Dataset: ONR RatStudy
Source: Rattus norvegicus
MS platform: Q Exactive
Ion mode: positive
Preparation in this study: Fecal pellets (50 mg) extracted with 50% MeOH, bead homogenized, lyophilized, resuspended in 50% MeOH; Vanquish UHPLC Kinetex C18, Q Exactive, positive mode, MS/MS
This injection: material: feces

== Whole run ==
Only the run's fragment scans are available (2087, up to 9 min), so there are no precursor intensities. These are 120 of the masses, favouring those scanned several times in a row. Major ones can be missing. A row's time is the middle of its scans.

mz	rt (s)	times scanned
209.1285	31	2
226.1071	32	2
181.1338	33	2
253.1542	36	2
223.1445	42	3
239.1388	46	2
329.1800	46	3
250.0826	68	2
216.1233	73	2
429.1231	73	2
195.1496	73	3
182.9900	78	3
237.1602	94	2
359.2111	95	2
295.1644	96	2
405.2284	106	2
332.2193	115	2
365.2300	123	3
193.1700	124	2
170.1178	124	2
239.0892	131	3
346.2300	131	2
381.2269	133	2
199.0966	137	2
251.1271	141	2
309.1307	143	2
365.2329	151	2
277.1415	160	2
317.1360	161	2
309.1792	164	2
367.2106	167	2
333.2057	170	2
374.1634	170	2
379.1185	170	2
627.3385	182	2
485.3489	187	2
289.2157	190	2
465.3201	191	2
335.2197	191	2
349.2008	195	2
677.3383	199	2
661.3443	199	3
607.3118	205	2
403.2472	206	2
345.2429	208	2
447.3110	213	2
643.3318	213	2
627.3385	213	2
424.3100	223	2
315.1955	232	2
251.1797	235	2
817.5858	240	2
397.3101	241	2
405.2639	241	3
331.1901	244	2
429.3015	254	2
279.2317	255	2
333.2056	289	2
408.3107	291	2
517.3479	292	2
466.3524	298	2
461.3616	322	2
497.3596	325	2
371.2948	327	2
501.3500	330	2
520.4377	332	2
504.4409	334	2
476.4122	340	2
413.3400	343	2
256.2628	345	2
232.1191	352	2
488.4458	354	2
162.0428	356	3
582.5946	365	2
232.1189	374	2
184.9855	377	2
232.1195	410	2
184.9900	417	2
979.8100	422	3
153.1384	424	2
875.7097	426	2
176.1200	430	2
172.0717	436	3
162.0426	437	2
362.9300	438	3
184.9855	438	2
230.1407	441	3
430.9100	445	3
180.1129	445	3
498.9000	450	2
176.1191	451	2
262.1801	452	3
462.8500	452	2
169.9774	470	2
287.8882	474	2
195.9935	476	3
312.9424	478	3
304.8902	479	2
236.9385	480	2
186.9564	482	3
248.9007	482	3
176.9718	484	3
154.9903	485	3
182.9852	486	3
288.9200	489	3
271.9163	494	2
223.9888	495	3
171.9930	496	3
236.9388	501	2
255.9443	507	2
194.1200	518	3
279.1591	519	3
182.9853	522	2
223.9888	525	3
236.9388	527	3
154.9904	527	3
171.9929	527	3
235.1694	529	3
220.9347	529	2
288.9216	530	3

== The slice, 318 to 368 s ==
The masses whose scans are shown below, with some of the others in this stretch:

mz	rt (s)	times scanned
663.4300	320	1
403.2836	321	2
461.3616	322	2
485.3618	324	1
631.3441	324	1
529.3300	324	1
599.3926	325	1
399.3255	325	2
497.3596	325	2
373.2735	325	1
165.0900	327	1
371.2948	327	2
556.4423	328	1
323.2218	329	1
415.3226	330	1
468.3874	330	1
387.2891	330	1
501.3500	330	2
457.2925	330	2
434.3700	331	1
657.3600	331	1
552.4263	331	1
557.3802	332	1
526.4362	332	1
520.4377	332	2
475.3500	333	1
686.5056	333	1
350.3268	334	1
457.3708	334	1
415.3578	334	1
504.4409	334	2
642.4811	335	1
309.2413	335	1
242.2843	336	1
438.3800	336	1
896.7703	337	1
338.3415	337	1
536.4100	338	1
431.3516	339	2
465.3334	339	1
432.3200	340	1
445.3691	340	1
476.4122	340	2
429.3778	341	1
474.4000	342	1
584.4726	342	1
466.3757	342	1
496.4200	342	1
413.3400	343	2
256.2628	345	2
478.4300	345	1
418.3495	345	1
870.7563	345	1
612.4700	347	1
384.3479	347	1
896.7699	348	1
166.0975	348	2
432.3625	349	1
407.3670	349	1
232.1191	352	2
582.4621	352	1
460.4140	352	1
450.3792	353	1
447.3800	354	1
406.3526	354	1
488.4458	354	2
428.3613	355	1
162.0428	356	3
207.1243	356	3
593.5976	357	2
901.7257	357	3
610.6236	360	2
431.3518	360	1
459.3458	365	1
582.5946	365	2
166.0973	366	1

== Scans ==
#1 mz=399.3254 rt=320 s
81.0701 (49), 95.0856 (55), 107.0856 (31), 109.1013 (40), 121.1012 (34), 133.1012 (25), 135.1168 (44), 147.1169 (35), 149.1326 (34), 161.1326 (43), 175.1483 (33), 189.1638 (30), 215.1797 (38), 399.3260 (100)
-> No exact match. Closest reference: ChenoDeoxyCholic acid, CC(CCC(=O)O)C1CCC2C3C(O)CC4CC(O)CCC4(C)C3CCC12C ([M+H-2H2O]+ 357.2788), shifted by +42.0470 (+C3H6). That gives C27H43O2+. Treat the relationship as a lead only.
Peaks: m/z 81.0701 C6H9+ | m/z 95.0856 C7H11+ | m/z 107.0856 C8H11+ | m/z 109.1013 C8H13+ | m/z 121.1012 C9H13+ | m/z 133.1012 C10H13+ | m/z 135.1168 C10H15+ | m/z 147.1169 C11H15+ | m/z 149.1326 C11H17+ | m/z 161.1326 C12H17+ | m/z 175.1483 C13H19+ | m/z 189.1638 C14H21+ | m/z 215.1797 C16H23+ | m/z 399.3260 C27H43O2+ precursor

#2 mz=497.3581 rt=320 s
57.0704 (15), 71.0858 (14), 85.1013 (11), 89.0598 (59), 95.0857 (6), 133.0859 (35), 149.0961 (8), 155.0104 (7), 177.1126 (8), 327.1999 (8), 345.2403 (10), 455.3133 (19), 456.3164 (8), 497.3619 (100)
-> Best ion formula, uncertain: C30H50NaO4+. Estimated probability 0.54.
Peaks: m/z 57.0704 C4H9+ | m/z 71.0858 C5H11+ | m/z 85.1013 C6H13+ | m/z 95.0857 C7H11+ | m/z 149.0961 C10H13O+ | m/z 455.3133 C27H44NaO4+ | m/z 497.3619 C30H50NaO4+ precursor

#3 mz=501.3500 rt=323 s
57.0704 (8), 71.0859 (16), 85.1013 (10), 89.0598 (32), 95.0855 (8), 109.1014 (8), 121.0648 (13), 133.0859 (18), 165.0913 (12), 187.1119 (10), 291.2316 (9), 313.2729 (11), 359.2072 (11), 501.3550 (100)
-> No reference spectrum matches. No formula scored well. Small ions: 109.1014 C8H13+, 95.0855 C7H11+, 89.0598 C4H9O2+, 85.1013 C6H13+, 71.0859 C5H11+, 57.0704 C4H9+. Often a marker: 89.0598 (polyethylene glycol unit); isomers are possible.

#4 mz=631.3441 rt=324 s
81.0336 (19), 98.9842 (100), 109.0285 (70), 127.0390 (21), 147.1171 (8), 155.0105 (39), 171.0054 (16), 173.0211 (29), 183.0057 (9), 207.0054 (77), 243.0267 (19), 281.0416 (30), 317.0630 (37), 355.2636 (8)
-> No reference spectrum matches. Tentative formulas, best first: C28H56O13P+ 0.21; C33H52NaO10+ 0.10. Small ions: 147.1171 C11H15+.

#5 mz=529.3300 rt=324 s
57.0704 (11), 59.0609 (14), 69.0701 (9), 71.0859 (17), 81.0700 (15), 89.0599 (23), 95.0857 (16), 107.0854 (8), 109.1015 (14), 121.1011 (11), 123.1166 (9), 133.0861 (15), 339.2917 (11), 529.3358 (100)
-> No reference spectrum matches. Tentative formulas, best first: C27H49N2O6S+ 0.30. Small ions: 123.1166 C9H15+, 121.1011 C9H13+, 109.1015 C8H13+, 107.0854 C8H11+, 95.0857 C7H11+, 89.0599 C4H9O2+, 81.0700 C6H9+, 71.0859 C5H11+, 69.0701 C5H9+, 59.0609 C2H7N2+, 57.0704 C4H9+. Often a marker: 89.0599 (polyethylene glycol unit); isomers are possible.

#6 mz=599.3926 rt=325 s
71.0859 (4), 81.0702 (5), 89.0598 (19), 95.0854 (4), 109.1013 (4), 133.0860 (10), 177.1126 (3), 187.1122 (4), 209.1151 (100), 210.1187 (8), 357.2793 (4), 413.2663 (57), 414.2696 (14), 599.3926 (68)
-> Likely formula C34H56O7 ([M+Na]+, ion C34H56NaO7+). Estimated probability 0.93. Likely class: Steroids and steroid derivatives.
Peaks: m/z 81.0702 C6H9+ | m/z 187.1122 C13H15O+ | m/z 209.1151 C10H18NaO3+ | m/z 599.3926 C34H56NaO7+ precursor

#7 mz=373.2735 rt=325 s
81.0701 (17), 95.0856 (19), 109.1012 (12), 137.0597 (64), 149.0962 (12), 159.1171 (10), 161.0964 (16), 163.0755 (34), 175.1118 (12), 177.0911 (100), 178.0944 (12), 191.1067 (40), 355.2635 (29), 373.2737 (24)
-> The ion is C24H37O3+. Estimated probability 0.99.
Peaks: m/z 81.0701 C6H9+ | m/z 95.0856 C7H11+ | m/z 109.1012 C8H13+ | m/z 137.0597 C8H9O2+ | m/z 149.0962 C10H13O+ | m/z 159.1171 C12H15+ | m/z 161.0964 C11H13O+ | m/z 163.0755 C10H11O2+ | m/z 175.1118 C12H15O+ | m/z 177.0911 C11H13O2+ | m/z 191.1067 C12H15O2+ | m/z 355.2635 C24H35O2+ | m/z 373.2737 C24H37O3+ precursor

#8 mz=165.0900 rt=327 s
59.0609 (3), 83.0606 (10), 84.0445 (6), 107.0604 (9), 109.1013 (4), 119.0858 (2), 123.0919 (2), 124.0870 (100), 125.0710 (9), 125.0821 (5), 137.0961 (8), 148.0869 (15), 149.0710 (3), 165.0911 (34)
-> The ion is C10H13O2+. This scan alone may not settle the call.

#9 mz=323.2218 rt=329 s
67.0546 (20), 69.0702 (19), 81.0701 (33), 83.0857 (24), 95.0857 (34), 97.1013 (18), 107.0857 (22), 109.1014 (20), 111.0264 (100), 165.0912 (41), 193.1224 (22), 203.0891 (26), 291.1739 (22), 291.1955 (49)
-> Best ion formula, uncertain: C19H31O4+. Estimated probability 0.84.
Peaks: m/z 67.0546 C5H7+ | m/z 69.0702 C5H9+ | m/z 81.0701 C6H9+ | m/z 83.0857 C6H11+ | m/z 95.0857 C7H11+ | m/z 97.1013 C7H13+ | m/z 107.0857 C8H11+ | m/z 109.1014 C8H13+ | m/z 165.0912 C10H13O2+ | m/z 193.1224 C12H17O2+ | m/z 291.1955 C18H27O3+

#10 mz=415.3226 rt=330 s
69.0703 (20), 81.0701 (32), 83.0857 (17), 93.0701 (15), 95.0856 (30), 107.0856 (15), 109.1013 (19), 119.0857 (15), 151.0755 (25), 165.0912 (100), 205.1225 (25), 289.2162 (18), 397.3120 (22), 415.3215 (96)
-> The ion is C27H43O3+. This scan alone may not settle the call. Estimated probability 0.93.
Peaks: m/z 69.0703 C5H9+ | m/z 81.0701 C6H9+ | m/z 83.0857 C6H11+ | m/z 93.0701 C7H9+ | m/z 95.0856 C7H11+ | m/z 107.0856 C8H11+ | m/z 109.1013 C8H13+ | m/z 119.0857 C9H11+ | m/z 151.0755 C9H11O2+ | m/z 165.0912 C10H13O2+ | m/z 205.1225 C13H17O2+ | m/z 289.2162 C19H29O2+ | m/z 397.3120 C27H41O2+ | m/z 415.3215 C27H43O3+ precursor

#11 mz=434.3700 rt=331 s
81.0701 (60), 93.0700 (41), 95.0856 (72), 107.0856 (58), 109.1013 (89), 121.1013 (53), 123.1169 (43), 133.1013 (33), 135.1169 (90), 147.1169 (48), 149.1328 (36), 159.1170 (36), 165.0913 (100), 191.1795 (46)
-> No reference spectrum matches. No formula scored well. Small ions: 159.1170 C12H15+, 149.1328 C11H17+, 147.1169 C11H15+, 135.1169 C10H15+, 133.1013 C10H13+, 123.1169 C9H15+, 121.1013 C9H13+, 109.1013 C8H13+, 107.0856 C8H11+, 95.0856 C7H11+, 93.0700 C7H9+, 81.0701 C6H9+.

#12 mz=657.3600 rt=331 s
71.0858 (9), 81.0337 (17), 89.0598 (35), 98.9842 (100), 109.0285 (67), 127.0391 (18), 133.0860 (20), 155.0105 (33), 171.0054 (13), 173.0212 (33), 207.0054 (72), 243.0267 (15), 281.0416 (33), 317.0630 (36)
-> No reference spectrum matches. Tentative formulas, best first: C35H54NaO10+ 0.12. Small ions: 89.0598 C4H9O2+, 71.0858 C5H11+. Often a marker: 89.0598 (polyethylene glycol unit); isomers are possible.

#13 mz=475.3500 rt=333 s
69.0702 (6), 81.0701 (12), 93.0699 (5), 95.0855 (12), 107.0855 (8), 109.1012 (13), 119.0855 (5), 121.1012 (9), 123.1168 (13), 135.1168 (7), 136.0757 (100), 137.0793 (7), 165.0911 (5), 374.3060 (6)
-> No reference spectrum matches. Tentative formulas, best first: C28H47N2O4+ 0.10; C23H47N4O6+ 0.09. Small ions: 135.1168 C10H15+, 123.1168 C9H15+, 121.1012 C9H13+, 109.1012 C8H13+, 107.0855 C8H11+, 95.0855 C7H11+, 93.0699 C7H9+, 81.0701 C6H9+, 69.0702 C5H9+.

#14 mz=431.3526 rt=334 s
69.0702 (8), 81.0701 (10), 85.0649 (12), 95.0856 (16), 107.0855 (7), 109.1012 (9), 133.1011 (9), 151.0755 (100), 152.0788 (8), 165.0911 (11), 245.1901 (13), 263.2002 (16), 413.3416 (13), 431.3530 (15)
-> The ion is C28H47O3+. Estimated probability 0.95.
Peaks: m/z 69.0702 C5H9+ | m/z 81.0701 C6H9+ | m/z 85.0649 C5H9O+ | m/z 95.0856 C7H11+ | m/z 107.0855 C8H11+ | m/z 109.1012 C8H13+ | m/z 133.1011 C10H13+ | m/z 151.0755 C9H11O2+ | m/z 165.0911 C10H13O2+ | m/z 245.1901 C17H25O+ | m/z 263.2002 C17H27O2+ | m/z 413.3416 C28H45O2+ | m/z 431.3530 C28H47O3+ precursor

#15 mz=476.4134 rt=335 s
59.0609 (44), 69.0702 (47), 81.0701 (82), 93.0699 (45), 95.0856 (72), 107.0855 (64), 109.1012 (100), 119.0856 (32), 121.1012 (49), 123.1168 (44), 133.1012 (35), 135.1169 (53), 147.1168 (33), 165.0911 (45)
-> Likely formula C30H50O3 ([M+NH4]+, ion C30H54NO3+). Estimated probability 0.93. Likely class: Prenol lipids.
Peaks: m/z 69.0702 C5H9+ | m/z 81.0701 C6H9+ | m/z 93.0699 C7H9+ | m/z 95.0856 C7H11+ | m/z 107.0855 C8H11+ | m/z 109.1012 C8H13+ | m/z 119.0856 C9H11+ | m/z 121.1012 C9H13+ | m/z 123.1168 C9H15+ | m/z 133.1012 C10H13+ | m/z 135.1169 C10H15+ | m/z 147.1168 C11H15+ | m/z 165.0911 C10H13O2+

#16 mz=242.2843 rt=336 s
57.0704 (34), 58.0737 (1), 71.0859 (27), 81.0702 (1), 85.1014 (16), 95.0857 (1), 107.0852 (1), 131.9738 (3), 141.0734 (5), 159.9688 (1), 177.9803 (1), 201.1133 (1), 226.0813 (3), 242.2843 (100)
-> The ion is C16H36N+. Estimated probability 1.00. Likely class: Organonitrogen compounds.
Peaks: m/z 57.0704 C4H9+ | m/z 71.0859 C5H11+ | m/z 85.1014 C6H13+ | m/z 242.2843 C16H36N+ precursor

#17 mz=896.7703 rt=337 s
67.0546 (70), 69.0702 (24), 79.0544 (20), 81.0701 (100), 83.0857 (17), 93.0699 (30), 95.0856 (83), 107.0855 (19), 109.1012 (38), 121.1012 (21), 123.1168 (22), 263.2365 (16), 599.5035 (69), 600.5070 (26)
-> Level 3: TG 54:6 | C57H98O6 | [M+NH4]+. Only the total of carbons and double bonds is known.
Peaks: m/z 67.0546 C5H7+ | m/z 69.0702 C5H9+ | m/z 79.0544 C6H7+ | m/z 81.0701 C6H9+ | m/z 83.0857 C6H11+ | m/z 93.0699 C7H9+ | m/z 95.0856 C7H11+ | m/z 107.0855 C8H11+ | m/z 109.1012 C8H13+ | m/z 121.1012 C9H13+ | m/z 123.1168 C9H15+ | m/z 263.2365 C18H31O+ | m/z 599.5035 C39H67O4+

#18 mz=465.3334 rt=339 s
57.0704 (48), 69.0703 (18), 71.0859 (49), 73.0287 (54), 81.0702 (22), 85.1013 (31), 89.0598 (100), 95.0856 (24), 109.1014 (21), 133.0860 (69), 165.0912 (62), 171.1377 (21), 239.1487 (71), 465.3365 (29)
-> Best ion formula, uncertain: C29H46NaO3+. Another ion of the same compound would help confirm this. Estimated probability 0.55.
Peaks: m/z 57.0704 C4H9+ | m/z 69.0703 C5H9+ | m/z 71.0859 C5H11+ | m/z 73.0287 C3H5O2+ | m/z 81.0702 C6H9+ | m/z 85.1013 C6H13+ | m/z 95.0856 C7H11+ | m/z 109.1014 C8H13+ | m/z 165.0912 C10H13O2+ | m/z 171.1377 C10H19O2+ | m/z 465.3365 C29H46NaO3+ precursor

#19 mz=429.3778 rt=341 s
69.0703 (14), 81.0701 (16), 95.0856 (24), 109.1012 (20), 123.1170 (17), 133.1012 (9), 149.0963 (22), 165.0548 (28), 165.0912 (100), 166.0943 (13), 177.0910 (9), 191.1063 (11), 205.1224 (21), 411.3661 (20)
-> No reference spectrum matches. No formula scored well. Losses from the precursor: H2O to 411.3661. Small ions: 133.1012 C10H13+, 123.1170 C9H15+, 109.1012 C8H13+, 95.0856 C7H11+, 81.0701 C6H9+, 69.0703 C5H9+.

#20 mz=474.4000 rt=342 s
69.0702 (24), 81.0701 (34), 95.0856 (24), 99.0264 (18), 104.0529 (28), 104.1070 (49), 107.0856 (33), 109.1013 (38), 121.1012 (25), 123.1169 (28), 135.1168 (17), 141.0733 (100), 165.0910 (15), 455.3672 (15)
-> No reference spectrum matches. No formula scored well. Small ions: 135.1168 C10H15+, 123.1169 C9H15+, 121.1012 C9H13+, 109.1013 C8H13+, 107.0856 C8H11+, 104.1070 C5H14NO+, 95.0856 C7H11+, 81.0701 C6H9+, 69.0702 C5H9+. Often a marker: 104.1070 (choline); isomers are possible.

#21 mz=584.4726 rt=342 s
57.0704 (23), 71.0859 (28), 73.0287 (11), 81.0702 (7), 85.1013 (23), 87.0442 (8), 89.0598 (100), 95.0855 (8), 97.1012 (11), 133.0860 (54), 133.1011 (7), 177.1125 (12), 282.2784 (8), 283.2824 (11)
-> [M+NH4]+ of C30H62O9; a weak lead is CCCCCCCCCCCCCCOCCOCCOCCOCCOCCOCCOCCOCCO or something close to it. Estimated probability 0.58. Likely class: Organooxygen compounds.
Peaks: m/z 57.0704 C4H9+ | m/z 71.0859 C5H11+ | m/z 73.0287 C3H5O2+ | m/z 81.0702 C6H9+ | m/z 85.1013 C6H13+ | m/z 87.0442 C4H7O2+ | m/z 89.0598 C4H9O2+ | m/z 95.0855 C7H11+ | m/z 97.1012 C7H13+ | m/z 133.0860 C6H13O3+ | m/z 133.1011 C10H13+ | m/z 177.1125 C8H17O4+ | m/z 282.2784 C18H36NO+

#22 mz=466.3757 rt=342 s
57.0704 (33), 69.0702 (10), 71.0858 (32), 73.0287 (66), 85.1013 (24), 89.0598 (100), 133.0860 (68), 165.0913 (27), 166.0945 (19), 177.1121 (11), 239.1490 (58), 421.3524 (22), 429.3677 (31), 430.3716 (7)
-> Likely formula C24H48O7 ([M+NH4]+, ion C24H52NO7+). This scan alone may not settle the call. Estimated probability 0.76.
Peaks: m/z 57.0704 C4H9+ | m/z 69.0702 C5H9+ | m/z 71.0858 C5H11+ | m/z 73.0287 C3H5O2+ | m/z 85.1013 C6H13+ | m/z 165.0913 C10H13O2+ | m/z 239.1490 C10H23O6+ | m/z 421.3524 C23H49O6+
Ranked candidates for C24H48O7 [M+NH4]+: 5% CCCCCCCCCCCCCC(=O)OCCOCCOCCOCCOCCO | 5% CCCCCCCCCCCCCOCCOCCOCCOCCOCCOC=O (in silico) | 3% CCCCCCCCCCCCOCCOCCOCCOCCOCCOC(C)=O | 87% something else

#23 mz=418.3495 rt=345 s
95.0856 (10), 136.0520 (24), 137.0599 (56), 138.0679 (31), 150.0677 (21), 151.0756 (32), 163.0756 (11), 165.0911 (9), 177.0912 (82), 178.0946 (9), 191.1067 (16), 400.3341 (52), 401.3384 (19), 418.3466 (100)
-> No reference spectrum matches. No formula scored well. Small ions: 95.0856 C7H11+.

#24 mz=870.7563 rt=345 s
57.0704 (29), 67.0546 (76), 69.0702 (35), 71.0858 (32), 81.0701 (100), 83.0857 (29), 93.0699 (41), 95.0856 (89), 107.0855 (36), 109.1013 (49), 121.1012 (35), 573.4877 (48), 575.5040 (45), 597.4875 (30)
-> triacylglycerol; TG 52:5; C55H96O6; [M+NH4]+. Only the total of carbons and double bonds is known.
Peaks: m/z 57.0704 C4H9+ | m/z 67.0546 C5H7+ | m/z 69.0702 C5H9+ | m/z 71.0858 C5H11+ | m/z 81.0701 C6H9+ | m/z 83.0857 C6H11+ | m/z 93.0699 C7H9+ | m/z 95.0856 C7H11+ | m/z 107.0855 C8H11+ | m/z 109.1013 C8H13+ | m/z 121.1012 C9H13+ | m/z 573.4877 C37H65O4+ | m/z 575.5040 C37H67O4+ | m/z 597.4875 C39H65O4+

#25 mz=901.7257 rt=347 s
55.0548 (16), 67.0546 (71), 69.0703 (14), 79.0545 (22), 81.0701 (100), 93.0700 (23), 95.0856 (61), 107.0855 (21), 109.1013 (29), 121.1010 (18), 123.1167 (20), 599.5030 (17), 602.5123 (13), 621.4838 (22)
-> Best ion formula, uncertain: C57H98NaO6+.
Peaks: m/z 55.0548 C4H7+ | m/z 67.0546 C5H7+ | m/z 69.0703 C5H9+ | m/z 79.0545 C6H7+ | m/z 81.0701 C6H9+ | m/z 93.0700 C7H9+ | m/z 95.0856 C7H11+ | m/z 107.0855 C8H11+ | m/z 109.1013 C8H13+ | m/z 121.1010 C9H13+ | m/z 123.1167 C9H15+

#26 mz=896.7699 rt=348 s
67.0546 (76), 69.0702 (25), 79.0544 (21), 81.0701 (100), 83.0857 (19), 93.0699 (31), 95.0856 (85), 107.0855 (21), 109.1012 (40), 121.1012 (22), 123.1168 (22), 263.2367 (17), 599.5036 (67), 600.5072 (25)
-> [M+NH4]+ of TG 54:6, C57H98O6 (rule-based lipid annotation).
Peaks: m/z 67.0546 C5H7+ | m/z 69.0702 C5H9+ | m/z 79.0544 C6H7+ | m/z 81.0701 C6H9+ | m/z 83.0857 C6H11+ | m/z 93.0699 C7H9+ | m/z 95.0856 C7H11+ | m/z 107.0855 C8H11+ | m/z 109.1012 C8H13+ | m/z 121.1012 C9H13+ | m/z 123.1168 C9H15+ | m/z 263.2367 C18H31O+ | m/z 599.5036 C39H67O4+

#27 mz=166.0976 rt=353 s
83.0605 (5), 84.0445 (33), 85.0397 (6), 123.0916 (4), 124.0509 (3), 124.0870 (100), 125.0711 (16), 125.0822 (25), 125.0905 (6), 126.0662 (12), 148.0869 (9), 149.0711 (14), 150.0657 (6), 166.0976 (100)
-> The ion is C8H12N3O+. Estimated probability 0.99.
Peaks: m/z 83.0605 C4H7N2+ | m/z 84.0445 C4H6NO+ | m/z 85.0397 C3H5N2O+ | m/z 123.0916 C7H11N2+ | m/z 124.0870 C6H10N3+ | m/z 125.0711 C6H9N2O+ | m/z 126.0662 C5H8N3O+ | m/z 148.0869 C8H10N3+ | m/z 149.0711 C8H9N2O+ | m/z 150.0657 C7H8N3O+ | m/z 166.0976 C8H12N3O+ precursor

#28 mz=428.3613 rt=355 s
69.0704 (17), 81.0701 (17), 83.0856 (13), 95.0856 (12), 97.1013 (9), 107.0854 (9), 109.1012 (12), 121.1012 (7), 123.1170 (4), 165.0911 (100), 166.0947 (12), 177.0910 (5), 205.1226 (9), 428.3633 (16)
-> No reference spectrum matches. No formula scored well. Small ions: 121.1012 C9H13+, 109.1012 C8H13+, 107.0854 C8H11+, 97.1013 C7H13+, 95.0856 C7H11+, 83.0856 C6H11+, 81.0701 C6H9+, 69.0704 C5H9+.

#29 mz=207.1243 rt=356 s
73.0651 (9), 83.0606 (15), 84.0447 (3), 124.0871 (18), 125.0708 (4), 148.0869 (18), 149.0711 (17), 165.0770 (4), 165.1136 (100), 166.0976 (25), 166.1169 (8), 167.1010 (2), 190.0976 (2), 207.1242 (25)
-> Likely formula C10H14N4O ([M+H]+, ion C10H15N4O+). Estimated probability 0.79.
Peaks: m/z 73.0651 C4H9O+ | m/z 83.0606 C4H7N2+ | m/z 124.0871 C6H10N3+ | m/z 148.0869 C8H10N3+ | m/z 149.0711 C8H9N2O+ | m/z 165.1136 C8H13N4+ | m/z 166.0976 C8H12N3O+ | m/z 207.1242 C10H15N4O+ precursor

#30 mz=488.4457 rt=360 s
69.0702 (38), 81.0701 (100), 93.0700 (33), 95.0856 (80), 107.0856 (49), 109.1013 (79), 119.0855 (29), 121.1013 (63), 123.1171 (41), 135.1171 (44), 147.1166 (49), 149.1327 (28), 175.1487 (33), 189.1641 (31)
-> Likely formula C32H54O2 ([M+NH4]+, ion C32H58NO2+). Estimated probability 0.88.
Peaks: m/z 69.0702 C5H9+ | m/z 81.0701 C6H9+ | m/z 93.0700 C7H9+ | m/z 95.0856 C7H11+ | m/z 107.0856 C8H11+ | m/z 109.1013 C8H13+ | m/z 119.0855 C9H11+ | m/z 121.1013 C9H13+ | m/z 123.1171 C9H15+ | m/z 135.1171 C10H15+ | m/z 147.1166 C11H15+ | m/z 149.1327 C11H17+ | m/z 175.1487 C13H19+ | m/z 189.1641 C14H21+

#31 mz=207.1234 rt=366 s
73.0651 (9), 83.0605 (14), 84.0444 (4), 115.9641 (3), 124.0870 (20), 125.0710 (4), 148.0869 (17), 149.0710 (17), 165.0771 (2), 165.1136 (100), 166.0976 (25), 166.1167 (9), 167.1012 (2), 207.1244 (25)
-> Likely formula C10H14N4O ([M+H]+, ion C10H15N4O+). Estimated probability 0.79.
Peaks: m/z 73.0651 C4H9O+ | m/z 83.0605 C4H7N2+ | m/z 84.0444 C4H6NO+ | m/z 124.0870 C6H10N3+ | m/z 148.0869 C8H10N3+ | m/z 149.0710 C8H9N2O+ | m/z 165.1136 C8H13N4+ | m/z 166.0976 C8H12N3O+ | m/z 207.1244 C10H15N4O+ precursor

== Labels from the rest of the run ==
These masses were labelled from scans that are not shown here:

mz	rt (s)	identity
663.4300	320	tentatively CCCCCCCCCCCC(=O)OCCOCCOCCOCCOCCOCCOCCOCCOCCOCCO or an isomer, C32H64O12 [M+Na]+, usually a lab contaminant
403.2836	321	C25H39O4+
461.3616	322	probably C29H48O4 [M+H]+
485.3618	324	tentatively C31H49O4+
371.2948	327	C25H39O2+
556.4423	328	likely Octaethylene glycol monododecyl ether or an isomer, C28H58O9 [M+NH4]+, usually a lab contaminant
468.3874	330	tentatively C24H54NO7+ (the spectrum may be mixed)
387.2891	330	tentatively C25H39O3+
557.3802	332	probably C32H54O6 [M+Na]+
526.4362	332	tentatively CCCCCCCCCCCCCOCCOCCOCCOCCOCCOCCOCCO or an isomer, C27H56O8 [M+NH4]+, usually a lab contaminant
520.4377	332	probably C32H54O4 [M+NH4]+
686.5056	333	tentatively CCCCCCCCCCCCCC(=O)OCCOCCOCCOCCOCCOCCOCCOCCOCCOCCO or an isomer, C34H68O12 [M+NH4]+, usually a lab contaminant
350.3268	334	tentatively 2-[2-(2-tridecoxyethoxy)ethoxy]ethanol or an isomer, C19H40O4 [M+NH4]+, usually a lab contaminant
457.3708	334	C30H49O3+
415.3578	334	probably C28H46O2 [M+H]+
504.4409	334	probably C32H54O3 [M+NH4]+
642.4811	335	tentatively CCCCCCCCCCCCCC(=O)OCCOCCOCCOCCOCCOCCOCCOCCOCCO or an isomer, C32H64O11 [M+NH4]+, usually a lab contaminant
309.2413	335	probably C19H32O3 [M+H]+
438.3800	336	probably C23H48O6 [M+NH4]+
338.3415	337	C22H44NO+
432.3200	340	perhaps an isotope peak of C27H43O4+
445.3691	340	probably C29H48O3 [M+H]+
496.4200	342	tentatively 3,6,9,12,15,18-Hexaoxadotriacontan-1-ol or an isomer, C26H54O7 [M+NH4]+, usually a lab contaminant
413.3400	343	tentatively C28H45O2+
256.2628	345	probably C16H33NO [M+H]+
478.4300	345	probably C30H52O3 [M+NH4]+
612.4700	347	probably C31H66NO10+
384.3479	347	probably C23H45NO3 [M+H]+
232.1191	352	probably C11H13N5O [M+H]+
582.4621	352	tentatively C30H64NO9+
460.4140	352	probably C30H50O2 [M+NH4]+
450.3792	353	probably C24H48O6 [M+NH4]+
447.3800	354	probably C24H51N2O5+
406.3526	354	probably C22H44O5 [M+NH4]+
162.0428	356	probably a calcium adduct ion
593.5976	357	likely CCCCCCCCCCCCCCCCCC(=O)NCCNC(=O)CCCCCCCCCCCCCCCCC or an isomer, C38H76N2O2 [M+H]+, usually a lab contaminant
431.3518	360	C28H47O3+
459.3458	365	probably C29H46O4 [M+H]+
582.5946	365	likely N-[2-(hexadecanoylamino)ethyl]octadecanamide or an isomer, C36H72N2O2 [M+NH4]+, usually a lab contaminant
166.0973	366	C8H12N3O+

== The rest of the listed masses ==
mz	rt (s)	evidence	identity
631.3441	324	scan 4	unlabelled
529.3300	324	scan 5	unlabelled
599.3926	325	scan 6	probably C34H56O7 [M+Na]+
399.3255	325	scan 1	C27H43O2+
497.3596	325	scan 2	tentatively C30H50NaO4+
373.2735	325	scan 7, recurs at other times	C24H37O3+ (perhaps background, or a peak's tail)
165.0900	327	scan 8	probably C10H13O2+
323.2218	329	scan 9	tentatively C19H31O4+
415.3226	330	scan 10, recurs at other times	probably C27H43O3+ (perhaps background, or a peak's tail)
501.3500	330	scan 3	unlabelled
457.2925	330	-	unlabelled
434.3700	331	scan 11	unlabelled
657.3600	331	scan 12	unlabelled
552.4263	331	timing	probably [M+NH4]+ of the molecule that gives 557.3802 (C32H54O6)
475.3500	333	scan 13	unlabelled
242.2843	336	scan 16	C16H36N+
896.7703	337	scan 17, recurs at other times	TG 54:6, C57H98O6 [M+NH4]+ (perhaps background, or a peak's tail)
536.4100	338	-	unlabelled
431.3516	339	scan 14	C28H47O3+
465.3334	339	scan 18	tentatively C29H46NaO3+
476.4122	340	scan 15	probably C30H50O3 [M+NH4]+
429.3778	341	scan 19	unlabelled
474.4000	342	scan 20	unlabelled
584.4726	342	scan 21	tentatively CCCCCCCCCCCCCCOCCOCCOCCOCCOCCOCCOCCOCCO or an isomer, C30H62O9 [M+NH4]+, usually a lab contaminant
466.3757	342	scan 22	probably C24H48O7 [M+NH4]+
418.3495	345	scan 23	unlabelled
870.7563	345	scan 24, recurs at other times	TG 52:5, C55H96O6 [M+NH4]+ (perhaps background, or a peak's tail)
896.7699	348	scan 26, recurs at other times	TG 54:6, C57H98O6 [M+NH4]+ (perhaps background, or a peak's tail)
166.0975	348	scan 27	C8H12N3O+
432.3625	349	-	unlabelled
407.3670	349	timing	probably [M+H-2H2O]+ of the molecule that gives 460.4140 (C30H50O2)
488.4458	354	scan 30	probably C32H54O2 [M+NH4]+
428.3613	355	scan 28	unlabelled
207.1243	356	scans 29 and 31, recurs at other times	probably C10H14N4O [M+H]+ (perhaps background, or a peak's tail)
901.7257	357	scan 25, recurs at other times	tentatively C57H98NaO6+ (perhaps background, or a peak's tail)
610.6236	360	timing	probably [M+NH4]+ of the molecule that gives 593.5976 (C38H76N2O2), usually a lab contaminant

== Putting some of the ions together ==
- At 332 s, 2 masses probably come from one molecule, C32H54O6: 557.3802 [M+Na]+ and 552.4263 [M+NH4]+.
- At 352 s, 2 masses probably come from one molecule, C30H50O2: 460.4140 [M+NH4]+ and 407.3670 [M+H-2H2O]+.
- At 357 s, 2 masses probably come from one molecule, likely CCCCCCCCCCCCCCCCCC(=O)NCCNC(=O)CCCCCCCCCCCCCCCCC or an isomer (C38H76N2O2), usually a lab contaminant: 593.5976 [M+H]+ and 610.6236 [M+NH4]+.